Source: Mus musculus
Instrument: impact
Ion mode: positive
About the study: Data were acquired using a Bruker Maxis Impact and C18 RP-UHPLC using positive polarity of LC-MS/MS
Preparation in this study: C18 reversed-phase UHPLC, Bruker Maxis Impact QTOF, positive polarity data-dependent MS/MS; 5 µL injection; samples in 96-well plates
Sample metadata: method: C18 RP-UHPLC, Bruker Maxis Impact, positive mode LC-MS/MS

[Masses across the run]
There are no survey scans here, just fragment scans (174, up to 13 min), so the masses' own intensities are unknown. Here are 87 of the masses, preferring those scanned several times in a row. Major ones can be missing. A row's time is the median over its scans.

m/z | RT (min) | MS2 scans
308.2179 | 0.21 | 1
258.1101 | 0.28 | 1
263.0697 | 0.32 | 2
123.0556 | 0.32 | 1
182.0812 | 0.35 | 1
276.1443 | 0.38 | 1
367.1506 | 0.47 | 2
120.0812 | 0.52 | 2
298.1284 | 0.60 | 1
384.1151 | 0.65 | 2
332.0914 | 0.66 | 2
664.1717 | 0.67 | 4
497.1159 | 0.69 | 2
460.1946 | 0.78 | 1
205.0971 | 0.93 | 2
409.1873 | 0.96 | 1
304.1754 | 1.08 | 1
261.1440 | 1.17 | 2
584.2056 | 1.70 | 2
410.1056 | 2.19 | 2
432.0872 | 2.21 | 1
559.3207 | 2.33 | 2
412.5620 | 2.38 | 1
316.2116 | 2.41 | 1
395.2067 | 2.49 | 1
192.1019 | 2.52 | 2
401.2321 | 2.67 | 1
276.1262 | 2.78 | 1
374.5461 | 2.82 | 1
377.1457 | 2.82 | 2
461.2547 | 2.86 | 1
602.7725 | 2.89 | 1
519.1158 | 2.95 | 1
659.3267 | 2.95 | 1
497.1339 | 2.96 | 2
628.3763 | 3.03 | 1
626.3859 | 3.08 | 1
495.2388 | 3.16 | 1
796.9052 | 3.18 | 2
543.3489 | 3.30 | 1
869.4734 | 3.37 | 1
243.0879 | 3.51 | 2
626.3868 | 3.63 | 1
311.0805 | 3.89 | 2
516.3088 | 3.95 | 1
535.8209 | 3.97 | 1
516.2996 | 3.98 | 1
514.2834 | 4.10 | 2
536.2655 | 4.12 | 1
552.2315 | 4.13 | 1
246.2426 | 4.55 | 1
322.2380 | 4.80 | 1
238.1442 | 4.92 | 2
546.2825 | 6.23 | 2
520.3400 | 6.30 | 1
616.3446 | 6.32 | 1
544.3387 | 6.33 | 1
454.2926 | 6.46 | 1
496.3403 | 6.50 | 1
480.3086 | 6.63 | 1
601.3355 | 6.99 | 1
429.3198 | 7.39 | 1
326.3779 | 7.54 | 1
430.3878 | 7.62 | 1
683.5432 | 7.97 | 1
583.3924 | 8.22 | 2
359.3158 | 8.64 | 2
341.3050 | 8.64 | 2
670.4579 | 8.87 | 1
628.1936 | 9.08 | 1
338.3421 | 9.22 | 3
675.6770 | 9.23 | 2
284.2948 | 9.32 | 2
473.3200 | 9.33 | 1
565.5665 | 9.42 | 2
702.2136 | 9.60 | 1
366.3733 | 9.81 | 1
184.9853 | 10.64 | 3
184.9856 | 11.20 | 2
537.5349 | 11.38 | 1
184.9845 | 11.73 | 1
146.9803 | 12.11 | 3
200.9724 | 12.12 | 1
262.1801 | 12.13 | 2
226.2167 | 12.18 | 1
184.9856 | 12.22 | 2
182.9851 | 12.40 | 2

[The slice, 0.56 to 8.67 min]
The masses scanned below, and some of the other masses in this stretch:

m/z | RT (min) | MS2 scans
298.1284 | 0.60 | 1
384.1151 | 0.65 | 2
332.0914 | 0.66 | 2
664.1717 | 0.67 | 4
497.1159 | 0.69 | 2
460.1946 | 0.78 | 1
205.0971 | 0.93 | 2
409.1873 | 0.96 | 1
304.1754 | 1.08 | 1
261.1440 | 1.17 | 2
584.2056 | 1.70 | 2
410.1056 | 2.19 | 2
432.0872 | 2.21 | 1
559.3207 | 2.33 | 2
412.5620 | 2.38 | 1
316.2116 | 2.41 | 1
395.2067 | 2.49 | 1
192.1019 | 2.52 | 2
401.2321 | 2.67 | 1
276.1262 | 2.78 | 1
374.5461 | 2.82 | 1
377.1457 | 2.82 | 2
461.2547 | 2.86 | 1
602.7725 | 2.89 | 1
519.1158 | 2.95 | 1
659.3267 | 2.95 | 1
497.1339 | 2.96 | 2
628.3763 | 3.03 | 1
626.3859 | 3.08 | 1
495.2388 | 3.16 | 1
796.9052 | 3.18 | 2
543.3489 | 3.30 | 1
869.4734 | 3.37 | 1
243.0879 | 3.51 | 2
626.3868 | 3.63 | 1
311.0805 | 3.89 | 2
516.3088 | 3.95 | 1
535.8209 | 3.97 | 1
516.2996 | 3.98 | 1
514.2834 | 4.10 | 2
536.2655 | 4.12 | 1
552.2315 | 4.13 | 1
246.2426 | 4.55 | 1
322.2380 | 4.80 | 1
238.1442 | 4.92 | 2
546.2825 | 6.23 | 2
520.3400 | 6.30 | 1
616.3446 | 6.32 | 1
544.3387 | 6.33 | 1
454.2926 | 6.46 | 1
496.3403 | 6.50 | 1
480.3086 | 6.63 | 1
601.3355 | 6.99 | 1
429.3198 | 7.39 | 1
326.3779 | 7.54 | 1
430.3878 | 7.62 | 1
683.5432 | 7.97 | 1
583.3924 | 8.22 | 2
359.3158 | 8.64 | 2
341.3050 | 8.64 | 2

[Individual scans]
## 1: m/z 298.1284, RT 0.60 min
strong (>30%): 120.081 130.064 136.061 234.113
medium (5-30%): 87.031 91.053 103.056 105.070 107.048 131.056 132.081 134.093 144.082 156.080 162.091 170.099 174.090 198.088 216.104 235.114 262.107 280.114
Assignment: Likely formula C14H19NO6 ([M+H]+, ion C14H20NO6+). This scan alone may not settle the call. (p = 0.83).
Possible structures for C14H19NO6 [M+H]+ (probability): O=C(O)C(Cc1ccccc1)NCC1(O)OCC(O)C1O: 0.31 | O=CC(O)C(O)C(O)CNC(Cc1ccccc1)C(=O)O (in silico): 0.03 | other: 0.66
Peak assignments: 105.070 = C8H9+ | 120.081 = C8H10N+ | 132.081 = C9H10N+ | 136.061 = C4H10NO4+ | 144.082 = C10H10N+ | 162.091 = C10H12NO+ | 234.113 = C13H16NO3+ (loss of CH2O2 + H2O) | 262.107 = C14H16NO4+ (loss of 2 H2O)

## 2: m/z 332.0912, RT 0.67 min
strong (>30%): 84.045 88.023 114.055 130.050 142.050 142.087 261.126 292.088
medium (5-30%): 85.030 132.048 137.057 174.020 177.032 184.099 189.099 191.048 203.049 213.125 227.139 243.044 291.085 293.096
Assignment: Likely formula C12H17N3O6S ([M+H]+, ion C12H18N3O6S+). This scan alone may not settle the call. (p = 0.75).
Peak assignments: 84.045 = C4H6NO+ | 88.023 = C3H6NS+ | 114.055 = C5H8NO2+ | 130.050 = C5H8NO3+ | 132.048 = C5H10NOS+ | 142.050 = C6H8NO3+ | 142.087 = C7H12NO2+ | 191.048 = C6H11N2O3S+ | 203.049 = C7H11N2O3S+ | 213.125 = C10H17N2O3+ | 243.044 = C9H11N2O4S+ (loss of C3H7NO2)

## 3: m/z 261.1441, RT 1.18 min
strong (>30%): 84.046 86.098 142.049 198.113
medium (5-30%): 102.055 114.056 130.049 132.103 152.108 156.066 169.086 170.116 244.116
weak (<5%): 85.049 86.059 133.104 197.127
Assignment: Ion formula probably C11H21N2O5+. This scan alone may not settle the call.

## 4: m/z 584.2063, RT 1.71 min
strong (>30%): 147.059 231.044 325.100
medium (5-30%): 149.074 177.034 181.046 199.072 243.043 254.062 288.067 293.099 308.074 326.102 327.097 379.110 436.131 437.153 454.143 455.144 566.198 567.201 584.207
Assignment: Ion formula probably C21H38N5O10S2+. (p = 0.52).
Peak assignments: 147.059 = C5H11N2OS+ | 149.074 = C5H13N2OS+ | 199.072 = C8H11N2O4+ | 327.097 = C9H19N4O7S+ | 437.153 = C16H29N4O6S2+ | 454.143 = C15H28N5O7S2+ | 584.207 = C21H38N5O10S2+ (precursor)

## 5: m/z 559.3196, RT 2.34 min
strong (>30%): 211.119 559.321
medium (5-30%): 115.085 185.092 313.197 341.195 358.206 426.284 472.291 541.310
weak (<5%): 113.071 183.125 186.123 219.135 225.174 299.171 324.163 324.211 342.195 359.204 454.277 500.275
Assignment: Likely formula C23H42N8O8 ([M+H]+, ion C23H43N8O8+). (p = 0.74).
Peak assignments: 113.071 = C5H9N2O+ | 183.125 = C8H15N4O+ | 185.092 = C8H13N2O3+ | 299.171 = C12H27O8+ | 313.197 = C12H29N2O7+ | 324.163 = C9H22N7O6+ | 341.195 = C16H27N3O5+• | 359.204 = C14H27N6O5+ | 454.277 = C20H36N7O5+ | 541.310 = C23H41N8O7+ (loss of H2O) | 559.321 = C23H43N8O8+ (precursor)

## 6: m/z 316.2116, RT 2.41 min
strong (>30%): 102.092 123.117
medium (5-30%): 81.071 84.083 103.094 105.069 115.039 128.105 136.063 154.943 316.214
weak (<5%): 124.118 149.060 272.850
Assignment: Likely formula C16H29NO5 ([M+H]+, ion C16H30NO5+). (p = 0.90). Likely class: Fatty Acyls. This scan alone may not settle the call.
Possible structures for C16H29NO5 [M+H]+ (probability): COC(=O)CCC(=O)OCCN1C(C)(C)CC(O)CC1(C)C: 0.09 | CC1(C)CC(OC(=O)CCCC(=O)O)CC(C)(C)N1CCO (in silico): 0.03 | COC(=O)CCC(=O)OC1CC(C)(C)N(CCO)C(C)(C)C1 (in silico): 0.03 | other: 0.85
Peak assignments: 102.092 = C5H12NO+ | 105.069 = C8H9+ | 115.039 = C5H7O3+ | 123.117 = C9H15+ | 149.060 = C9H9O2+ | 316.214 = C16H30NO5+ (precursor)

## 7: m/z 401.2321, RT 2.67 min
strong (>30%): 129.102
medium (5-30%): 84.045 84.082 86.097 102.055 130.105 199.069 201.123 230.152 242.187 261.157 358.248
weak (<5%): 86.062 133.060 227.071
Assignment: Low-mass fragments fit 129.102 C6H13N2O+, 102.055 C4H8NO2+, 86.097 C5H12N+, 84.045 C4H6NO+. Formula: undetermined. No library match.

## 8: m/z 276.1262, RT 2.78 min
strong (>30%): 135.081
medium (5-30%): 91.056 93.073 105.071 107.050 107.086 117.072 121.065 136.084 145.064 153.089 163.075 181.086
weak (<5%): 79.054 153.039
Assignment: Ion formula probably C12H22NO4S+. (p = 0.66).
Peak assignments: 79.054 = C6H7+ | 105.071 = C8H9+ | 107.050 = C7H7O+ | 107.086 = C8H11+ | 121.065 = C8H9O+ | 135.081 = C9H11O+ | 145.064 = C10H9O+ | 163.075 = C10H11O2+ | 181.086 = C10H13O3+

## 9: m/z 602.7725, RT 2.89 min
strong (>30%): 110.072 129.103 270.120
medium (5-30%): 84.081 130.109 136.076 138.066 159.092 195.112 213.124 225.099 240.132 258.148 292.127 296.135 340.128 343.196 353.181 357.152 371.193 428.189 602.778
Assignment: Low-mass fragments fit 159.092 C10H11N2+, 138.066 C6H8N3O+, 136.076 C8H10NO+, 110.072 C5H8N3+. Often a marker: 110.072 (histidine immonium); isomers are possible. Formula: undetermined. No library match.

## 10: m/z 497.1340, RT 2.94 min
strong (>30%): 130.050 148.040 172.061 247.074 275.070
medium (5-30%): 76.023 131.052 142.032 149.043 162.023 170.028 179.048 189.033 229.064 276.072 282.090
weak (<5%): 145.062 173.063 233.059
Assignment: Likely formula C20H24N4O9S ([M+H]+, ion C20H25N4O9S+). (p = 0.81). Likely class: Carboxylic acids and derivatives.
Possible structures for C20H24N4O9S [M+H]+ (probability): CC(=O)NC(CCC(=O)NC(CSC(=O)c1ccccc1NC=O)C(=O)NCC(=O)O)C(=O)O (in silico): 0.10 | other: 0.90
Peak assignments: 130.050 = C5H8NO3+ | 142.032 = C6H8NOS+ | 145.062 = C5H9N2O3+ | 148.040 = C8H6NO2+ | 170.028 = C7H8NO2S+ | 172.061 = C7H10NO4+ | 179.048 = C5H11N2O3S+ | 247.074 = C9H15N2O4S+

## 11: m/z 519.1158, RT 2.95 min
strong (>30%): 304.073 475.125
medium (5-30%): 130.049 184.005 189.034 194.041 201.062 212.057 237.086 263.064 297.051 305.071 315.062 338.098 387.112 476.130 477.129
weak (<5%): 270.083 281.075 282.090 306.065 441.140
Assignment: Comes out with scan 10, and the two masses fit one molecule, C20H24N4O9S, as [M+H]+ there and [M+Na]+ here. So this ion is probably C20H24N4NaO9S+.
Peak assignments: 194.041 = C4H8N3O6+ | 201.062 = C6H9N4O4+ | 237.086 = C9H14N2NaO4+ | 270.083 = C8H16NO9+ | 338.098 = C14H16N3O7+ | 441.140 = C19H22N4NaO7+ (loss of CH2O2S) | 475.125 = C19H24N4NaO7S+ (loss of CO2)

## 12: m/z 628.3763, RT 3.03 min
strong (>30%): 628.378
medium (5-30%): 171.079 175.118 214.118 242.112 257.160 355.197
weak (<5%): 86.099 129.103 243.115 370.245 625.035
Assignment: Likely formula C27H49N9O8 ([M+H]+, ion C27H50N9O8+). (p = 0.79).
Peak assignments: 129.103 = C6H13N2O+ | 171.079 = C10H9N3+• | 214.118 = C9H16N3O3+ | 242.112 = C8H14N6O3+• | 257.160 = C9H19N7O2+• | 355.197 = C14H25N7O4+• | 628.378 = C27H50N9O8+ (precursor)

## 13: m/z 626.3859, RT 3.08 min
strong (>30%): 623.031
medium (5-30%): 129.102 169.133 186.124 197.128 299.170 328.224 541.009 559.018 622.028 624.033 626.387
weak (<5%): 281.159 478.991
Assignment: Likely formula C29H51N7O8 ([M+H]+, ion C29H52N7O8+). Much of the strong signal is not assigned to this ion.

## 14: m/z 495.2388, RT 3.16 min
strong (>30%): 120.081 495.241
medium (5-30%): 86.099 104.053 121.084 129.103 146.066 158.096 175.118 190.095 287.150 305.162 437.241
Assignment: Likely formula C22H34N6O5S ([M+H]+, ion C22H35N6O5S+). (p = 0.78).
Possible structures for C22H34N6O5S [M+H]+ (probability): CSCCC(NC(C)=O)C(=O)NC(Cc1ccccc1)C(=O)NC(CCCNC(=N)N)C(=O)O (in silico): 0.12 | other: 0.88
Peak assignments: 104.053 = C4H10NS+ | 120.081 = C8H10N+ | 129.103 = C6H13N2O+ | 158.096 = C11H12N+ | 305.162 = C15H21N4O3+ | 495.241 = C22H35N6O5S+ (precursor)

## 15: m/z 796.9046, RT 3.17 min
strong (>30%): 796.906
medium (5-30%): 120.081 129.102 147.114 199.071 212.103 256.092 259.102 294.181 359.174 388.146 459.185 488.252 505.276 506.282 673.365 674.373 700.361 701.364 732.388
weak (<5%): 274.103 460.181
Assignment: Low-mass fragments fit 129.102 C6H13N2O+, 120.081 C8H10N+. Often a marker: 120.081 (phenylalanine immonium); isomers are possible. Formula: undetermined. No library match.

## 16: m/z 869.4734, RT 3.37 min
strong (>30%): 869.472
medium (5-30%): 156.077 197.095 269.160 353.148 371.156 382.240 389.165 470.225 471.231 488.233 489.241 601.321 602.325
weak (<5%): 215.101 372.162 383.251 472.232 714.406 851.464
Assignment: Mass differences fit H2O to 851.464. Low-mass fragments fit 156.077 C6H10N3O2+. Formula: undetermined. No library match.

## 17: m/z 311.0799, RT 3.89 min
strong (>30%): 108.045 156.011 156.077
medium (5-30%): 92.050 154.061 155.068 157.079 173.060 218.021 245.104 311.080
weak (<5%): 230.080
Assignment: [M+H]+ of C12H14N4O4S, probably Sulfadimethoxine, COc1cc(NS(=O)(=O)c2ccc(N)cc2)nc(OC)n1. (p = 0.79). Likely class: Benzene and substituted derivatives.
Possible structures for C12H14N4O4S [M+H]+ (probability): Sulfadimethoxine, COc1cc(NS(=O)(=O)c2ccc(N)cc2)nc(OC)n1: 0.79 | sulphamoprine, COc1cc(OC)nc(NS(=O)(=O)c2ccc(N)cc2)n1: 0.09 | Sulfadoxine, COc1ncnc(NS(=O)(=O)c2ccc(N)cc2)c1OC: 0.05 | other: 0.07
Peak assignments: 92.050 = C6H6N+ (*c1ccc(N)cc1) | 108.045 = C6H6NO+ | 154.061 = C6H8N3O2+ (*Nc1cc(OC)nc(OC)n1) | 156.011 = C6H6NO2S+ (*S(=O)(=O)c1ccc(N)cc1) | 156.077 = C6H10N3O2+ (*Nc1cc(OC)nc(OC)n1) | 245.104 = C12H13N4O2+ (loss of H2O2S) | 311.080 = C12H15N4O4S+ (precursor)

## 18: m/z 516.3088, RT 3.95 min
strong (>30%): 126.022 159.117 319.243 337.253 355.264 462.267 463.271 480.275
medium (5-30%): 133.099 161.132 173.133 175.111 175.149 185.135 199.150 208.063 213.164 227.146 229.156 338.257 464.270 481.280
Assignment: Low-mass fragments fit 173.133 C13H17+, 159.117 C12H15+. Formula: undetermined. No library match.

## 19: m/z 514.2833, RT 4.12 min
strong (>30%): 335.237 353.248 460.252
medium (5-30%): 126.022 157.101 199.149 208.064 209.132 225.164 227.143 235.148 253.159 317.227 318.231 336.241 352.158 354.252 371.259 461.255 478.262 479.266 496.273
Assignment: [M+H]+ of C26H43NO7S, probably 7-oxo-taurodeoxycholate, CC(CCC(=O)NCCS(=O)(=O)O)C1CCC2C3C(=O)CC4CC(O)CCC4(C)C3CC(O)C12C. (p = 0.70). Likely class: Steroids and steroid derivatives.
Possible structures for C26H43NO7S [M+H]+ (probability): 7-oxo-taurodeoxycholate, CC(CCC(=O)NCCS(=O)(=O)O)C1CCC2C3C(=O)CC4CC(O)CCC4(C)C3CC(O)C12C: 0.70 | other: 0.30
Peak assignments: 126.022 = C2H8NO3S+ | 157.101 = C12H13+ | 199.149 = C15H19+ | 208.064 = C7H14NO4S+ (*C(C)CCC(=O)NCCS(=O)(=O)O) | 209.132 = C16H17+ | 225.164 = C17H21+ | 227.143 = C16H19O+ | 235.148 = C18H19+ | 253.159 = C18H21O+ | 317.227 = C24H29+ | 335.237 = C24H31O+ | 352.158 = C18H26NO4S+ | 353.248 = C24H33O2+ | 371.259 = C24H35O3+ | 460.252 = C26H38NO4S+ (loss of 3 H2O) | 478.262 = C26H40NO5S+ (loss of 2 H2O) | 496.273 = C26H42NO6S+ (loss of H2O)

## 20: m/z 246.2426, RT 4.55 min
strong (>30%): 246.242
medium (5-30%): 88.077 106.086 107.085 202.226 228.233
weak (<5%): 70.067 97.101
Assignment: Likely formula C14H31NO2 ([M+H]+, ion C14H32NO2+). (p = 0.81).
Possible structures (probability): 2-[decyl(2-hydroxyethyl)amino]ethanol, CCCCCCCCCCN(CCO)CCO as [M+H]+: 0.15 | Myristic acid, CCCCCCCCCCCCCC(=O)O as [M+NH4]+: 0.03 | other: 0.82
Peak assignments: 97.101 = C7H13+ | 106.086 = C4H12NO2+ | 228.233 = C14H30NO+ (loss of H2O) | 246.242 = C14H32NO2+ (precursor)

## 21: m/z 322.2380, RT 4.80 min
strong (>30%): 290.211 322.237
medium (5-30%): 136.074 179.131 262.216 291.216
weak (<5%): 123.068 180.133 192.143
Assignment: [M+H]+ of C19H31NO3; a weak lead is methyl 12-(5-hydroxy-6-methyl-2-pyridinyl)dodecanoate, COC(=O)CCCCCCCCCCCc1ccc(O)c(C)n1 or something close to it. (p = 0.51).
Possible structures for C19H31NO3 [M+H]+ (probability): methyl 12-(5-hydroxy-6-methyl-2-pyridinyl)dodecanoate, COC(=O)CCCCCCCCCCCc1ccc(O)c(C)n1: 0.27 | other: 0.73
Peak assignments: 179.131 = C11H17NO+• | 290.211 = C18H28NO2+ (loss of CH4O) | 322.237 = C19H32NO3+ (precursor)

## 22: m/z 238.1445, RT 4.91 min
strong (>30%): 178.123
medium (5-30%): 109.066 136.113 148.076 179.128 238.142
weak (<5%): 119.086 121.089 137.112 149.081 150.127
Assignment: Likely formula C13H19NO3 ([M+H]+, ion C13H20NO3+). (p = 0.88).
Peak assignments: 119.086 = C9H11+ | 136.113 = C9H14N+ | 148.076 = C9H10NO+ (loss of C4H10O2) | 178.123 = C11H16NO+ (loss of C2H4O2) | 238.142 = C13H20NO3+ (precursor)

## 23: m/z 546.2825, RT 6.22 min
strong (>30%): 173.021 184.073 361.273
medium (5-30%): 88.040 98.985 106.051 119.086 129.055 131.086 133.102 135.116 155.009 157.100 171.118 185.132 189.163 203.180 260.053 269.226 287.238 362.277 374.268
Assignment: Tentatively the lipid LPS 20:4 (C26H44NO9P, [M+H]+). (p = 0.58).
Peak assignments: 88.040 = C3H6NO2+ | 98.985 = H4O4P+ | 106.051 = C3H8NO3+ | 119.086 = C9H11+ | 129.055 = C6H9O3+ | 131.086 = C10H11+ | 171.118 = C13H15+ | 173.021 = C3H10O6P+ | 184.073 = C5H15NO4P+ | 185.132 = C14H17+ | 189.163 = C14H21+ | 203.180 = C15H23+ | 260.053 = C6H15NO8P+ | 269.226 = C20H29+ | 287.238 = C20H31O+ | 361.273 = C23H37O3+ | 374.268 = C23H36NO3+

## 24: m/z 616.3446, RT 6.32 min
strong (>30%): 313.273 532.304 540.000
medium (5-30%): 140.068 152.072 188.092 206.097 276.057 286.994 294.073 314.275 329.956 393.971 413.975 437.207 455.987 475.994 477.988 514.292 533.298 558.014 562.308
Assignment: Likely formula C27H54NO12P ([M+H]+, ion C27H55NO12P+). (p = 0.88). Likely class: Glycerophospholipids.
Possible structures for C27H54NO12P [M+H]+ (probability): CCCCCCCCCCCCCCCC(=O)OCC(O)COP(=O)(O)OCCNCC1(O)OCC(O)C(O)C1O: 0.41 | CCCCCCCCCCCCCCCC(=O)OC(CO)COP(=O)(O)OCCNCC1(O)OCC(O)C(O)C1O: 0.13 | other: 0.46
Peak assignments: 152.072 = C8H10NO2+ | 188.092 = C8H14NO4+ | 206.097 = C15H12N+ | 313.273 = C19H37O3+ | 514.292 = C26H45NO7P+ | 532.304 = C26H47NO8P+

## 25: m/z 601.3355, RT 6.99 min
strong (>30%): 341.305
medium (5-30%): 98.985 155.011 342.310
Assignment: Likely the lipid LPI 18:0 (C27H53O12P, [M+H]+). (p = 0.78).
Peak assignments: 98.985 = H4O4P+ | 155.011 = C3H8O5P+ | 341.305 = C21H41O3+

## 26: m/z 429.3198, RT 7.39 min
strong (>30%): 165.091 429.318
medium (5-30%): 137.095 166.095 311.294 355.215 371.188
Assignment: Ranked ion formulas (unconfirmed): C24H45O6+, score 0.17. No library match.

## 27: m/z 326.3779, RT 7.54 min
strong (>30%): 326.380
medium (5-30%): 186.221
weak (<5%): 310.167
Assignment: [M]+ of C22H48N; a weak lead is Didecyl-dimethylammonium, CCCCCCCCCC[N+](C)(C)CCCCCCCCCC or something close to it. (p = 0.60). Likely class: Organonitrogen compounds. This scan alone may not settle the call.
Peak assignments: 186.221 = C12H28N+ | 326.380 = C22H48N+ (precursor)

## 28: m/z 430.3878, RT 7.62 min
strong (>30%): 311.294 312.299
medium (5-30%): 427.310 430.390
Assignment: Ion formula probably C25H52NO4+. This scan alone may not settle the call. (p = 0.84).
Peak assignments: 311.294 = C20H39O2+ | 430.390 = C25H52NO4+ (precursor)

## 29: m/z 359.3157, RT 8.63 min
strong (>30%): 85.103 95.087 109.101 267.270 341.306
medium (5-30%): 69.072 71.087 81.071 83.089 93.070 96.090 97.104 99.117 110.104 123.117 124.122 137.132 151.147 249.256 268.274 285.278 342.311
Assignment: The ion is C21H43O4+. This scan alone may not settle the call.

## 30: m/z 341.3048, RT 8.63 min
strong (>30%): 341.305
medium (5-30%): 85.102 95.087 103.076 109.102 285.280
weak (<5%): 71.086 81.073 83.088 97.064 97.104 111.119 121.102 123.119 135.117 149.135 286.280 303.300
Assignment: Likely the lipid MG 18:0 (C21H42O4, [M+H-H2O]+). This scan alone may not settle the call. (p = 0.79).
Peak assignments: 71.086 = C5H11+ | 85.102 = C6H13+ | 95.087 = C7H11+ | 97.064 = C6H9O+ | 103.076 = C5H11O2+ | 109.102 = C8H13+ | 121.102 = C9H13+ | 135.117 = C10H15+ | 285.280 = C18H37O2+ (loss of C3H4O) | 341.305 = C21H41O3+ (precursor)

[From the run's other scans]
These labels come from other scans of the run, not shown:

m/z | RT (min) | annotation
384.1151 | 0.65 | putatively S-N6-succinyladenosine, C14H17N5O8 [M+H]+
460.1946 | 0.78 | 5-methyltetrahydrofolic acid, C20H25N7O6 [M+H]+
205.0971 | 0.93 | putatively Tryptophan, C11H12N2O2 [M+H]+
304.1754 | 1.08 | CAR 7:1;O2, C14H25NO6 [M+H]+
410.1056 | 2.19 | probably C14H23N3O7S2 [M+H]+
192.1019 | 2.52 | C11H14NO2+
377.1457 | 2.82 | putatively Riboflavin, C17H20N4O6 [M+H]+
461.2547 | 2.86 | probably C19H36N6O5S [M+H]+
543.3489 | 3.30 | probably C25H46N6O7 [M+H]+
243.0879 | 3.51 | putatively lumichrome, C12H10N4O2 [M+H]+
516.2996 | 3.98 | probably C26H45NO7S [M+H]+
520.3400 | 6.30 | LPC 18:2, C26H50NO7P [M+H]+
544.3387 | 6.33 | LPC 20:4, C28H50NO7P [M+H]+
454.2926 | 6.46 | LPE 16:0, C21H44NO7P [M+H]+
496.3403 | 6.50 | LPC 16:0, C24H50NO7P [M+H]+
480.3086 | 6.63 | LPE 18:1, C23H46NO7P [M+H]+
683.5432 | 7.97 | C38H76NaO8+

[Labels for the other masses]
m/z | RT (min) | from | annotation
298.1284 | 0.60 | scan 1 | probably C14H19NO6 [M+H]+
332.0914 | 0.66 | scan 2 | probably C12H17N3O6S [M+H]+
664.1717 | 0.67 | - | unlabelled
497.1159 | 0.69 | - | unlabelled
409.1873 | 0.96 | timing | probably [2M+H]+ of the molecule that gives 205.0971 (putatively Tryptophan)
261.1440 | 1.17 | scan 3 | tentatively C11H21N2O5+
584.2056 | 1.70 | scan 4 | tentatively C21H38N5O10S2+
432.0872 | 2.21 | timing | probably [M+Na]+ of the molecule that gives 410.1056 (C14H23N3O7S2)
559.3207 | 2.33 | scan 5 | probably C23H42N8O8 [M+H]+
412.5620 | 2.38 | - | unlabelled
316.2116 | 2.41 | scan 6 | probably C16H29NO5 [M+H]+
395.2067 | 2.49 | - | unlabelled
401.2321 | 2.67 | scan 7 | unlabelled
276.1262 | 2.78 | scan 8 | tentatively C12H22NO4S+
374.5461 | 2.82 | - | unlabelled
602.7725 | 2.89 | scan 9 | unlabelled
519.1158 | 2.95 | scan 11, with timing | probably [M+Na]+ of the molecule that gives 497.1339 (C20H24N4O9S)
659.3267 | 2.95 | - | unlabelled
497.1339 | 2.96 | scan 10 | probably C20H24N4O9S [M+H]+
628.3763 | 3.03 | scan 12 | probably C27H49N9O8 [M+H]+
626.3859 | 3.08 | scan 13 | probably C29H51N7O8 [M+H]+ (the spectrum may be mixed)
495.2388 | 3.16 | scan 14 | probably C22H34N6O5S [M+H]+
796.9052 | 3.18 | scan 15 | unlabelled
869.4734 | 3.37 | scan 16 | unlabelled
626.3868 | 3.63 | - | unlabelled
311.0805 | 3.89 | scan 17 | likely Sulfadimethoxine, C12H14N4O4S [M+H]+, often an added standard
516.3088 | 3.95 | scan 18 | unlabelled
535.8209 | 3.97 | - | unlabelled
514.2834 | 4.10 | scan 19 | likely 7-oxo-taurodeoxycholate, C26H43NO7S [M+H]+
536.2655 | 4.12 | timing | probably [M+Na]+ of the molecule that gives 514.2834 (likely 7-oxo-taurodeoxycholate)
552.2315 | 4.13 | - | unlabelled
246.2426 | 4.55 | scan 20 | probably C14H31NO2 [M+H]+
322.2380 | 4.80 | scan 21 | tentatively methyl 12-(5-hydroxy-6-methyl-2-pyridinyl)dodecanoate or an isomer, C19H31NO3 [M+H]+
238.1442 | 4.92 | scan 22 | probably C13H19NO3 [M+H]+
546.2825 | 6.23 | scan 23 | tentatively LPS 20:4, C26H44NO9P [M+H]+
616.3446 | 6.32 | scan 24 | probably C27H54NO12P [M+H]+
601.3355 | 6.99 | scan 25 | likely LPI 18:0, C27H53O12P [M+H]+
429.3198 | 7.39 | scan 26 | unlabelled
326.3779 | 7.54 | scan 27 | tentatively Didecyl-dimethylammonium or an isomer, C22H48N [M]+, usually a lab contaminant
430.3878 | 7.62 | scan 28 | tentatively C25H52NO4+
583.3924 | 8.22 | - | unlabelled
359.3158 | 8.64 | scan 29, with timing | probably [M+H]+ of the molecule that gives 341.3050 (likely MG 18:0)
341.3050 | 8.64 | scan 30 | likely MG 18:0, C21H42O4 [M+H-H2O]+

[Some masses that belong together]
- At 0.93 min, 2 masses probably come from one molecule, putatively Tryptophan (C11H12N2O2): 205.0971 [M+H]+ and 409.1873 [2M+H]+.
- At 2.19 min, 2 masses probably come from one molecule, C14H23N3O7S2: 410.1056 [M+H]+ and 432.0872 [M+Na]+.
- At 2.96 min, 2 masses probably come from one molecule, C20H24N4O9S: 497.1339 [M+H]+ and 519.1158 [M+Na]+.
- At 4.10 min, 2 masses probably come from one molecule, likely 7-oxo-taurodeoxycholate (C26H43NO7S): 514.2834 [M+H]+ and 536.2655 [M+Na]+.
- At 8.64 min, 2 masses probably come from one molecule, likely MG 18:0 (C21H42O4): 341.3050 [M+H-H2O]+ and 359.3158 [M+H]+.